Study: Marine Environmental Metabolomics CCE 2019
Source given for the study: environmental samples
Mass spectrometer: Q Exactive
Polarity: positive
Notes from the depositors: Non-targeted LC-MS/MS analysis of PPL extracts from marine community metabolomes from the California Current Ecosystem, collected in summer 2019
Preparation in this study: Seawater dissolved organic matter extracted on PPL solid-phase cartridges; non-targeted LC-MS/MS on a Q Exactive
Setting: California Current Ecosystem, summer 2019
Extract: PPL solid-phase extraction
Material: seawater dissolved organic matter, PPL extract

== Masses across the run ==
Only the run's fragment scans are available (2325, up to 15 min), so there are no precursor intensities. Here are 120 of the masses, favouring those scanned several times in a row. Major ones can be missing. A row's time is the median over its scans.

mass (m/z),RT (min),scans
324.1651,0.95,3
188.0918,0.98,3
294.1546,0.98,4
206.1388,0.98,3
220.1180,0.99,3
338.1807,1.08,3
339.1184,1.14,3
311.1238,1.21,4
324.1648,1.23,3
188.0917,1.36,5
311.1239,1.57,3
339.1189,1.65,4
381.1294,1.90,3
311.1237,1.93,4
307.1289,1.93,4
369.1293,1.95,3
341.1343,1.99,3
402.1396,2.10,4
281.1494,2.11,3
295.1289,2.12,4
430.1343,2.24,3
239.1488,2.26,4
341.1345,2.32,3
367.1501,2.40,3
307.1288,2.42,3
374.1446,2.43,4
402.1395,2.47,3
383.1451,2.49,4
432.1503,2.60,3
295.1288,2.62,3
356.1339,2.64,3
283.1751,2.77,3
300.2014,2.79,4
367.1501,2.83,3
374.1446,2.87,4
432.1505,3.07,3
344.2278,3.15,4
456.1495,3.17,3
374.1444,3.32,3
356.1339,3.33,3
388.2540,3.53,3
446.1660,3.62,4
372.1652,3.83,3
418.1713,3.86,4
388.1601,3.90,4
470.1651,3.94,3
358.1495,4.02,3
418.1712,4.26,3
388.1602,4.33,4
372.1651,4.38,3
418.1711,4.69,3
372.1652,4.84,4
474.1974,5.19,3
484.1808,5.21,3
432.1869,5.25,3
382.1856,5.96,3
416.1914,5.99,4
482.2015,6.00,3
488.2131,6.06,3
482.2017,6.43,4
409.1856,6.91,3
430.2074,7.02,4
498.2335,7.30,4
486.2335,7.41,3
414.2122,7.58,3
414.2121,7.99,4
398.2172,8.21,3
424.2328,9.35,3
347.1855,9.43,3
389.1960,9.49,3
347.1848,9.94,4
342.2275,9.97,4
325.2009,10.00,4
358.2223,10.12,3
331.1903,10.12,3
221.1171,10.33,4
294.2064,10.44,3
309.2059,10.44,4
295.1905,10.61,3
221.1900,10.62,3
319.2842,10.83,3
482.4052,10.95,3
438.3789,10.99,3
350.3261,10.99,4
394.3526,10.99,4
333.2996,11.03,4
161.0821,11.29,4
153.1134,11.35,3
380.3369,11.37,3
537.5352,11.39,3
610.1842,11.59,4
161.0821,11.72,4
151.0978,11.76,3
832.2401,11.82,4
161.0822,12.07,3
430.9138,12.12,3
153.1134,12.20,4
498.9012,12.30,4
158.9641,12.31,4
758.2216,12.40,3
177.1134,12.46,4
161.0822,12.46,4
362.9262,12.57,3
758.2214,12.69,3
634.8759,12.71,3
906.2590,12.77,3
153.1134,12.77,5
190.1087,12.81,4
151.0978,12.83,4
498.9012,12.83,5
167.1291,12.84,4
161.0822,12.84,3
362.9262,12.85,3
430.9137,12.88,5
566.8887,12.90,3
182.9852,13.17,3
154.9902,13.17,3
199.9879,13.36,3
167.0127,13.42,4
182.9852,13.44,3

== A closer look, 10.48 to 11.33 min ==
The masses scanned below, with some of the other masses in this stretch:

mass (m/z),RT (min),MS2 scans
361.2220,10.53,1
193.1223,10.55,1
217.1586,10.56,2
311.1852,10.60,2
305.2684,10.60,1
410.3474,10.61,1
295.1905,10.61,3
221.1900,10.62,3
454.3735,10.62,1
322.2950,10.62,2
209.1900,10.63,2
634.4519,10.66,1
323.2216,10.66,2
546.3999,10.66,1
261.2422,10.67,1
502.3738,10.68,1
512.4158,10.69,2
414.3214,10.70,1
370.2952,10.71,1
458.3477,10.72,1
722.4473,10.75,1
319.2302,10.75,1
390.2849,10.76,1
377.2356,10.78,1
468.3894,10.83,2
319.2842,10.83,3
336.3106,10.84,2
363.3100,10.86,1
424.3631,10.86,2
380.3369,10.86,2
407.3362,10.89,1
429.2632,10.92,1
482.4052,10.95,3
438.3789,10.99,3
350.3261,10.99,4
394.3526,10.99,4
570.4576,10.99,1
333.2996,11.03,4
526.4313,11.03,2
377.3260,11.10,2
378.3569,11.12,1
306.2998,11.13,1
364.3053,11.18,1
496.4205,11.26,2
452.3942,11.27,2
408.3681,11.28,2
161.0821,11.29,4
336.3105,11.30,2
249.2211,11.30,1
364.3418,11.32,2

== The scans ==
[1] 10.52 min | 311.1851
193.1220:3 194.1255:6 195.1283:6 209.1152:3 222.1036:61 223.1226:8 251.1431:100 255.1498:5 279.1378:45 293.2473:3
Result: Tentative composition C17H27O5+. Another ion of the same compound would help confirm this. Much of the strong signal is not assigned to this ion.

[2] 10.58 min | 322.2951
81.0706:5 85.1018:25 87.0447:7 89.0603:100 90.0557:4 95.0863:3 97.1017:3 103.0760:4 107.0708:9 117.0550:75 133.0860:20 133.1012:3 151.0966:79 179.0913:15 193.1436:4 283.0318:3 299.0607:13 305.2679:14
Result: Tentatively 2-[2-(2-undecoxyethoxy)ethoxy]ethanol, CCCCCCCCCCCOCCOCCOCCO or a related isomer (C17H36O4, [M+NH4]+). Confidence 0.52.
Structure candidates for C17H36O4 [M+NH4]+, most likely first: 2-[2-(2-undecoxyethoxy)ethoxy]ethanol, CCCCCCCCCCCOCCOCCOCCO (0.35); something else (0.65)
Peak formulas, by exact mass: 151.0966: C6H15O4+; 117.0550: C5H9O3+; 107.0708: C4H11O3+; 87.0447: C4H7O2+; 85.1018: C6H13+; 81.0706: C6H9+

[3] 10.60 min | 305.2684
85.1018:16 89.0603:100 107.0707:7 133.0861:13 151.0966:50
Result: Elutes with scan 2, and together they fit one molecule, C17H36O4, as [M+NH4]+ there and [M+H]+ here. Likely 2-[2-(2-undecoxyethoxy)ethoxy]ethanol, CCCCCCCCCCCOCCOCCOCCO or a close isomer (C17H36O4, [M+H]+). Confidence 0.71.
Peak formulas, by exact mass: 151.0966: C6H15O4+; 107.0707: C4H11O3+; 85.1018: C6H13+

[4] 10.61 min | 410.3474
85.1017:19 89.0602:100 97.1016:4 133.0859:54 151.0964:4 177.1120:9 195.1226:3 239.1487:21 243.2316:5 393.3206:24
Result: Tentatively 2-[2-[2-[2-(2-undecoxyethoxy)ethoxy]ethoxy]ethoxy]ethanol, CCCCCCCCCCCOCCOCCOCCOCCOCCO or a related isomer (C21H44O6, [M+NH4]+). Confidence 0.66. Class: Organooxygen compounds.
Peak formulas, by exact mass: 151.0964: C6H15O4+; 85.1017: C6H13+

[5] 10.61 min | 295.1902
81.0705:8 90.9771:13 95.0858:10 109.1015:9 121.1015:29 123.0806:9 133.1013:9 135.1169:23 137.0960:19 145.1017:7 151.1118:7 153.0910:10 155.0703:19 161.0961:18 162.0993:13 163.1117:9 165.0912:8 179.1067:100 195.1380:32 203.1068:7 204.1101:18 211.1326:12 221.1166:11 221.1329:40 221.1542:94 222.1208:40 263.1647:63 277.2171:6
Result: Likely formula C17H26O4 ([M+H]+, ion C17H27O4+). Confidence 0.76.
Peak formulas, by exact mass: 263.1647: C16H23O3+ loss of CH4O; 221.1542: C14H21O2+ loss of C3H6O2; 195.1380: C12H19O2+; 179.1067: C11H15O2+; 165.0912: C10H13O2+; 163.1117: C11H15O+; 161.0961: C11H13O+; 155.0703: C8H11O3+; 153.0910: C9H13O2+; 151.1118: C10H15O+; 145.1017: C11H13+; 137.0960: C9H13O+; 135.1169: C10H15+; 133.1013: C10H13+; 123.0806: C8H11O+; 121.1015: C9H13+; 109.1015: C8H13+; 95.0858: C7H11+; 81.0705: C6H9+

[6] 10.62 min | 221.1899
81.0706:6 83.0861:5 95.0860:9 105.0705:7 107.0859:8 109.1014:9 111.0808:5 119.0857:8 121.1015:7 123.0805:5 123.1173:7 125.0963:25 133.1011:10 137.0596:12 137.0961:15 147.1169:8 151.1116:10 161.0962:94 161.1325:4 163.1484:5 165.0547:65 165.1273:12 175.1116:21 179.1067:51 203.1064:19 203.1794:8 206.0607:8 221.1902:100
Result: Likely formula C15H24O ([M+H]+, ion C15H25O+). Much of the strong signal is not assigned to this ion.

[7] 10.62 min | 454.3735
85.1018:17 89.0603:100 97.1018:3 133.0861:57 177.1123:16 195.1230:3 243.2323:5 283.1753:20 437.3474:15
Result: Tentatively CCCCCCCCCCCOCCOCCOCCOCCOCCOCCO or a related isomer (C23H48O7, [M+NH4]+). Confidence 0.66.
Peak formulas, by exact mass: 283.1753: C12H27O7+; 243.2323: C15H31O2+; 177.1123: C8H17O4+; 133.0861: C6H13O3+; 89.0603: C4H9O2+; 85.1018: C6H13+

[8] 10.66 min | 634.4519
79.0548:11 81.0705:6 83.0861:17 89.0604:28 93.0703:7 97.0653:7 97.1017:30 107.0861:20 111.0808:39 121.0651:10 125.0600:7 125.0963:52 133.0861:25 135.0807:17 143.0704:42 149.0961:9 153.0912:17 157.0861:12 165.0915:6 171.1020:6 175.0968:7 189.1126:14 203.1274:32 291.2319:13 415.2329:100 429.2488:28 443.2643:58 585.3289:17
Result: Likely formula C33H60O10 ([M+NH4]+, ion C33H64NO10+). Confidence 0.91.
Peak formulas, by exact mass: 189.1126: C9H17O4+; 175.0968: C8H15O4+; 171.1020: C9H15O3+; 165.0915: C10H13O2+; 157.0861: C8H13O3+; 153.0912: C9H13O2+; 149.0961: C10H13O+; 143.0704: C7H11O3+; 135.0807: C9H11O+; 133.0861: C6H13O3+; 125.0963: C8H13O+; 125.0600: C7H9O2+; 121.0651: C8H9O+; 111.0808: C7H11O+; 107.0861: C8H11+; 97.1017: C7H13+; 97.0653: C6H9O+; 93.0703: C7H9+; 89.0604: C4H9O2+; 83.0861: C6H11+; 81.0705: C6H9+; 79.0548: C6H7+

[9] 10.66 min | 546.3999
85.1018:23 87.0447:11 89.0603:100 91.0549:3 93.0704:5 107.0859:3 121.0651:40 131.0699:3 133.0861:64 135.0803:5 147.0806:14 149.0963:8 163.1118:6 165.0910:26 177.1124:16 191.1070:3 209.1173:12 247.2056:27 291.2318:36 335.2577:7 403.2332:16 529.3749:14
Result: Tentatively CCCCCCCCCc1ccc(OCCOCCOCCOCCOCCOCCOCCO)cc1 or a related isomer (C29H52O8, [M+NH4]+). Confidence 0.52.
Structure candidates for C29H52O8 [M+NH4]+, most likely first: CCCCCCCCCc1ccc(OCCOCCOCCOCCOCCOCCOCCO)cc1 (0.22); CCCCCCC(C)(C)c1ccc(OCCOCCOCCOCCOCCOCCOCCO)cc1 (0.18); something else (0.60)
Peak formulas, by exact mass: 529.3749: C29H53O8+ loss of NH3; 403.2332: C20H35O8+; 247.2056: C17H27O+; 209.1173: C12H17O3+; 165.0910: C10H13O2+; 163.1118: C11H15O+; 149.0963: C10H13O+; 147.0806: C10H11O+; 135.0803: C9H11O+; 121.0651: C8H9O+; 93.0704: C7H9+; 87.0447: C4H7O2+; 85.1018: C6H13+

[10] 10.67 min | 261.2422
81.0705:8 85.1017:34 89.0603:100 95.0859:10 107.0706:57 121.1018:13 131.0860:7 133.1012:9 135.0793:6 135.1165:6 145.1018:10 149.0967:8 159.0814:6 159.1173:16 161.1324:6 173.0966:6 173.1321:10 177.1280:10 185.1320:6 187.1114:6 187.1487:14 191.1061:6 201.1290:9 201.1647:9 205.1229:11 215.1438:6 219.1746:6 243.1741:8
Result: Tentatively 2-(2-undecoxyethoxy)ethanol, CCCCCCCCCCCOCCOCCO or a related isomer (C15H32O3, [M+H]+). Confidence 0.50.
Structure candidates for C15H32O3 [M+H]+, most likely first: 2-(2-undecoxyethoxy)ethanol, CCCCCCCCCCCOCCOCCO (0.24); something else (0.76)
Peak formulas, by exact mass: 135.1165: C10H15+; 121.1018: C9H13+; 107.0706: C4H11O3+; 95.0859: C7H11+; 85.1017: C6H13+; 81.0705: C6H9+

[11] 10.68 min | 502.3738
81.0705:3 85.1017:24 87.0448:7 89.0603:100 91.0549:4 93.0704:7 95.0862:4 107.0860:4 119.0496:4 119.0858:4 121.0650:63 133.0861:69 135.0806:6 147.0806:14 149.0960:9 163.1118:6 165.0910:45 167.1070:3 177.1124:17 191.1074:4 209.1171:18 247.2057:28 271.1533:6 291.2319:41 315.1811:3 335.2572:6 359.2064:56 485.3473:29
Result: Likely formula C27H48O7 ([M+NH4]+, ion C27H52NO7+). Confidence 1.00.
Structure candidates for C27H48O7 [M+NH4]+, most likely first: CCCCCCC(C)(C)c1ccc(OCCOCCOCCOCCOCCOCCO)cc1 (0.21); CCCCCCCCCc1ccc(OCCOCCOCCOCCOCCOCCO)cc1 (0.14); something else (0.65)
Peak formulas, by exact mass: 247.2057: C17H27O+; 209.1171: C12H17O3+; 191.1074: C12H15O2+; 165.0910: C10H13O2+; 163.1118: C11H15O+; 149.0960: C10H13O+; 147.0806: C10H11O+; 135.0806: C9H11O+; 121.0650: C8H9O+; 119.0858: C9H11+; 119.0496: C8H7O+; 107.0860: C8H11+; 93.0704: C7H9+; 91.0549: C7H7+; 87.0448: C4H7O2+; 85.1017: C6H13+

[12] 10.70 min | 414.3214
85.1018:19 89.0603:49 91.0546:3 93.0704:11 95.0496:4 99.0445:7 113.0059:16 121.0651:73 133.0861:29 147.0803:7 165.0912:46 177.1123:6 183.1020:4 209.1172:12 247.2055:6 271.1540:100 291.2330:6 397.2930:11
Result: Likely formula C23H40O5 ([M+NH4]+, ion C23H44NO5+). Confidence 0.99.
Peak formulas, by exact mass: 271.1540: C14H23O5+; 209.1172: C12H17O3+; 183.1020: C10H15O3+; 165.0912: C10H13O2+; 147.0803: C10H11O+; 121.0651: C8H9O+; 99.0445: C5H7O2+; 93.0704: C7H9+; 85.1018: C6H13+

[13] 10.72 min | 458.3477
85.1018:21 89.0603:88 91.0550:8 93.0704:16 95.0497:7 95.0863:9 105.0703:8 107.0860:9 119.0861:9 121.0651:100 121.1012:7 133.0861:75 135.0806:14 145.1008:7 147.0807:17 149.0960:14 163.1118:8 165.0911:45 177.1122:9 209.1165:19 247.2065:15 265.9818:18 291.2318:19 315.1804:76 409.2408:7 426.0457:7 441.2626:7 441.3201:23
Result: Likely formula C25H44O6 ([M+NH4]+, ion C25H48NO6+). Confidence 0.97.
Structure candidates for C25H44O6 [M+NH4]+, most likely first: CCCCCCC(C)(C)c1ccc(OCCOCCOCCOCCOCCO)cc1 (0.28); CCCCCCCCCc1ccc(OCCOCCOCCOCCOCCO)cc1 (0.14); something else (0.58)
Peak formulas, by exact mass: 315.1804: C16H27O6+; 247.2065: C17H27O+; 165.0911: C10H13O2+; 163.1118: C11H15O+; 149.0960: C10H13O+; 147.0807: C10H11O+; 145.1008: C11H13+; 135.0806: C9H11O+; 121.1012: C9H13+; 121.0651: C8H9O+; 119.0861: C9H11+; 107.0860: C8H11+; 105.0703: C8H9+; 95.0863: C7H11+; 95.0497: C6H7O+; 93.0704: C7H9+; 91.0550: C7H7+; 85.1018: C6H13+

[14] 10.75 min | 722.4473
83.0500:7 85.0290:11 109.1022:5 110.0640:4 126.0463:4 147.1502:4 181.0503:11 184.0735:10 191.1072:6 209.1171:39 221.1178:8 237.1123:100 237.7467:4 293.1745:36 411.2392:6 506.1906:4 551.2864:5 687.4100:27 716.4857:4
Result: Tentative composition C39H64NO11+. Confidence 0.55.
Peak formulas, by exact mass: 551.2864: C29H43O10+; 411.2392: C22H35O7+; 237.1123: C13H17O4+; 221.1178: C13H17O3+; 209.1171: C12H17O3+; 191.1072: C12H15O2+; 181.0503: C9H9O4+; 109.1022: C8H13+; 85.0290: C4H5O2+; 83.0500: C5H7O+

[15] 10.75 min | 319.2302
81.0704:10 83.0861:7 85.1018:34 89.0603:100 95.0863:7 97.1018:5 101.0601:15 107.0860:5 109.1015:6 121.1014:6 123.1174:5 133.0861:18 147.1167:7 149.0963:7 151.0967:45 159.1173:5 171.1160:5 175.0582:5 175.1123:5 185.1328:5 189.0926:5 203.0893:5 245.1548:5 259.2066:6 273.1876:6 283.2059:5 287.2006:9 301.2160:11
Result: Tentative composition C17H35O3S+. This spectrum alone may not be enough to confirm it. Confidence 0.53.
Peak formulas, by exact mass: 159.1173: C12H15+; 149.0963: C10H13O+; 147.1167: C11H15+; 123.1174: C9H15+; 121.1014: C9H13+; 109.1015: C8H13+; 107.0860: C8H11+; 101.0601: C5H9O2+; 97.1018: C7H13+; 95.0863: C7H11+; 85.1018: C6H13+; 83.0861: C6H11+; 81.0704: C6H9+

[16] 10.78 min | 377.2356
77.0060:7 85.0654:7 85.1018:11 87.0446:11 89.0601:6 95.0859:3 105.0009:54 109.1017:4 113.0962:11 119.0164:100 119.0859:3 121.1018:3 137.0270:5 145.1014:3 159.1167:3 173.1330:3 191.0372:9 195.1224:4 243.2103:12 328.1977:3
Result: Likely formula C19H36O5S ([M+H]+, ion C19H37O5S+). Confidence 0.88.
Peak formulas, by exact mass: 191.0372: C7H11O4S+; 137.0270: C4H9O3S+; 119.0164: C4H7O2S+; 113.0962: C7H13O+; 109.1017: C8H13+; 105.0009: C3H5O2S+; 87.0446: C4H7O2+; 85.1018: C6H13+; 85.0654: C5H9O+; 77.0060: C2H5OS+

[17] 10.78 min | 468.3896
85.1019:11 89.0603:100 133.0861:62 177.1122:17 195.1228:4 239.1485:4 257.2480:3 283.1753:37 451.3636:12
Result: Likely formula C24H50O7 ([M+NH4]+, ion C24H54NO7+). Confidence 0.84.
Structure candidates for C24H50O7 [M+NH4]+, most likely first: Hexaethylene glycol monododecyl ether, CCCCCCCCCCCCOCCOCCOCCOCCOCCOCCO (0.38); CCCCCCCCCCC(C)OCCOCCOCCOCCOCCOCCO (in silico) (0.05); something else (0.57)
Peak formulas, by exact mass: 451.3636: C24H51O7+ loss of NH3; 283.1753: C12H27O7+; 85.1019: C6H13+

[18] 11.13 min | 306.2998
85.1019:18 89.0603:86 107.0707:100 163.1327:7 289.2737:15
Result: Likely formula C17H36O3 ([M+NH4]+, ion C17H40NO3+). Confidence 0.93.
Structure candidates for C17H36O3 [M+NH4]+, most likely first: 2-(2-tridecoxyethoxy)ethanol, CCCCCCCCCCCCCOCCOCCO (0.16); 2-[2-(11-methyldodecoxy)ethoxy]ethanol, CC(C)CCCCCCCCCCOCCOCCO (0.08); CCC(C)CCCCCCCCCOCCOCCO (in silico) (0.03); something else (0.73)
Peak formulas, by exact mass: 163.1327: C8H19O3+; 107.0707: C4H11O3+; 85.1019: C6H13+

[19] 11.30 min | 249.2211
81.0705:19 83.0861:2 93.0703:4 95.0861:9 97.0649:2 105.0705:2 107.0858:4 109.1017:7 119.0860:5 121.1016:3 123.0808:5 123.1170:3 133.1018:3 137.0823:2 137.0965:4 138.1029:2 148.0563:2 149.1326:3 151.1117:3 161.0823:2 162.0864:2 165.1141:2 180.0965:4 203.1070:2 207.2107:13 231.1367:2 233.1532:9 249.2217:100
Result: Ion formula C17H29O+; adduct and structure open. Confidence 0.98.
Peak formulas, by exact mass: 249.2217: C17H29O+ (precursor); 207.2107: C15H27+ loss of C2H2O; 151.1117: C10H15O+ loss of C7H14; 149.1326: C11H17+; 137.0965: C9H13O+; 133.1018: C10H13+; 123.1170: C9H15+; 123.0808: C8H11O+; 121.1016: C9H13+; 119.0860: C9H11+; 109.1017: C8H13+; 107.0858: C8H11+; 105.0705: C8H9+; 97.0649: C6H9O+; 95.0861: C7H11+; 93.0703: C7H9+; 83.0861: C6H11+; 81.0705: C6H9+

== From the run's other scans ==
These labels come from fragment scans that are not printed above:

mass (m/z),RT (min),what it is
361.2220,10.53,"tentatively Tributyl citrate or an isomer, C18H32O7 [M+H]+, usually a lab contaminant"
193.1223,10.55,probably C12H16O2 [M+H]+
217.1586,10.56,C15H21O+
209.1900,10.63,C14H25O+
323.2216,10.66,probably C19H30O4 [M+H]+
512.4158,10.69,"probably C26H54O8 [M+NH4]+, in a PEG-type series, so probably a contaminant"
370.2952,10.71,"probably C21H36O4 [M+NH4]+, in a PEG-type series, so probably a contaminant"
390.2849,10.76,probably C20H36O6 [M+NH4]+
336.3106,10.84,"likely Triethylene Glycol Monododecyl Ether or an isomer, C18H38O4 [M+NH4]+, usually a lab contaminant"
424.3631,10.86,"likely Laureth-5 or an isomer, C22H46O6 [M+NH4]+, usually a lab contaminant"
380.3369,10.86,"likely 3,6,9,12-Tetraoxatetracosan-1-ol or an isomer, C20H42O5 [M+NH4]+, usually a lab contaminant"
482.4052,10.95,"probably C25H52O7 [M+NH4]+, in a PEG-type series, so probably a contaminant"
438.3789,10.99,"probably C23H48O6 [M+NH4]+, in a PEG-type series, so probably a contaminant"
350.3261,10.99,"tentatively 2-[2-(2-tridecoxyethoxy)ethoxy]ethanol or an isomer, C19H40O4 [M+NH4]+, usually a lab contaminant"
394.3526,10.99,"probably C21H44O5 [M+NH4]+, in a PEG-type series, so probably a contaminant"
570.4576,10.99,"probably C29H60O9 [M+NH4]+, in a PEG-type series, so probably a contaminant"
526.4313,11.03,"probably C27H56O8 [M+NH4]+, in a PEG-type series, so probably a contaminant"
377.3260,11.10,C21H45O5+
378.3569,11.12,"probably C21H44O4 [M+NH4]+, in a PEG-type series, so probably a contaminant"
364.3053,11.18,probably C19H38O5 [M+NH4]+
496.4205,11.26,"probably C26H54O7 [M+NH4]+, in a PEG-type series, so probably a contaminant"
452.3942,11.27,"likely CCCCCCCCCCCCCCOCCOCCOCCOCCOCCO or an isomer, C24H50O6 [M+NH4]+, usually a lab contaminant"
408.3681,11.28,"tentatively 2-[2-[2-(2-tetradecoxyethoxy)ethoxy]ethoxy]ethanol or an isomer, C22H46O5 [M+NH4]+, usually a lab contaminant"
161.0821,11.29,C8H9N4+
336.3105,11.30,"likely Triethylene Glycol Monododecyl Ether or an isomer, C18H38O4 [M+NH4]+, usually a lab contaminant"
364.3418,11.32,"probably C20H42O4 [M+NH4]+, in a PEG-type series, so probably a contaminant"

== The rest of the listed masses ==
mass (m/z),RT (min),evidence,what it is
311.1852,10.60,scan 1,tentatively C17H27O5+ (the spectrum may be mixed)
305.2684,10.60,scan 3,"likely 2-[2-(2-undecoxyethoxy)ethoxy]ethanol or an isomer, C17H36O4 [M+H]+, usually a lab contaminant"
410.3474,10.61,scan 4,"tentatively 2-[2-[2-[2-(2-undecoxyethoxy)ethoxy]ethoxy]ethoxy]ethanol or an isomer, C21H44O6 [M+NH4]+, usually a lab contaminant"
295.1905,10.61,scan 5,probably C17H26O4 [M+H]+
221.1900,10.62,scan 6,probably C15H24O [M+H]+ (the spectrum may be mixed)
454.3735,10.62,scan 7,"tentatively CCCCCCCCCCCOCCOCCOCCOCCOCCOCCO or an isomer, C23H48O7 [M+NH4]+, usually a lab contaminant"
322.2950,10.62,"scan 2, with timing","probably [M+NH4]+ of the molecule that gives 305.2684 (likely 2-[2-(2-undecoxyethoxy)ethoxy]ethanol or an isomer), usually a lab contaminant"
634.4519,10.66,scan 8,probably C33H60O10 [M+NH4]+
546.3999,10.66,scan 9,"tentatively CCCCCCCCCc1ccc(OCCOCCOCCOCCOCCOCCOCCO)cc1 or an isomer, C29H52O8 [M+NH4]+, usually a lab contaminant"
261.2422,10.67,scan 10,"tentatively 2-(2-undecoxyethoxy)ethanol or an isomer, C15H32O3 [M+H]+, usually a lab contaminant"
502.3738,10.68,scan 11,"probably C27H48O7 [M+NH4]+, in a PEG-type series, so probably a contaminant"
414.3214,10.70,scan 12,"probably C23H40O5 [M+NH4]+, in a PEG-type series, so probably a contaminant"
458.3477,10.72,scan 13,"probably C25H44O6 [M+NH4]+, in a PEG-type series, so probably a contaminant"
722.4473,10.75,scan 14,tentatively C39H64NO11+
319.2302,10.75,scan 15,tentatively C17H35O3S+
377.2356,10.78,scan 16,probably C19H36O5S [M+H]+
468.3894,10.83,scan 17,"probably C24H50O7 [M+NH4]+, in a PEG-type series, so probably a contaminant"
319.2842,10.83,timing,"probably [M+H]+ of the molecule that gives 336.3106 (likely Triethylene Glycol Monododecyl Ether or an isomer), usually a lab contaminant"
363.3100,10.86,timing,"probably [M+H]+ of the molecule that gives 380.3369 (likely 3,6,9,12-Tetraoxatetracosan-1-ol or an isomer), usually a lab contaminant"
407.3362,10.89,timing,"probably [M+H]+ of the molecule that gives 424.3631 (likely Laureth-5 or an isomer), usually a lab contaminant"
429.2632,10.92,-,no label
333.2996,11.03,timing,"probably [M+H]+ of the molecule that gives 350.3261 (tentatively 2-[2-(2-tridecoxyethoxy)ethoxy]ethanol or an isomer), usually a lab contaminant"
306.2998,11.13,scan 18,"probably C17H36O3 [M+NH4]+, in a PEG-type series, so probably a contaminant"
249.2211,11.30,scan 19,C17H29O+

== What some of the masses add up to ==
- At 10.60 min, 2 masses probably come from one molecule, likely 2-[2-(2-undecoxyethoxy)ethoxy]ethanol or an isomer (C17H36O4), usually a lab contaminant: 305.2684 [M+H]+ and 322.2950 [M+NH4]+.
- At 10.84 min, 2 masses probably come from one molecule, likely Triethylene Glycol Monododecyl Ether or an isomer (C18H38O4), usually a lab contaminant: 336.3106 [M+NH4]+ and 319.2842 [M+H]+.
- At 10.86 min, 2 masses probably come from one molecule, likely Laureth-5 or an isomer (C22H46O6), usually a lab contaminant: 424.3631 [M+NH4]+ and 407.3362 [M+H]+.
- At 10.86 min, 2 masses probably come from one molecule, likely 3,6,9,12-Tetraoxatetracosan-1-ol or an isomer (C20H42O5), usually a lab contaminant: 380.3369 [M+NH4]+ and 363.3100 [M+H]+.
- At 10.99 min, 2 masses probably come from one molecule, tentatively 2-[2-(2-tridecoxyethoxy)ethoxy]ethanol or an isomer (C19H40O4), usually a lab contaminant: 350.3261 [M+NH4]+ and 333.2996 [M+H]+.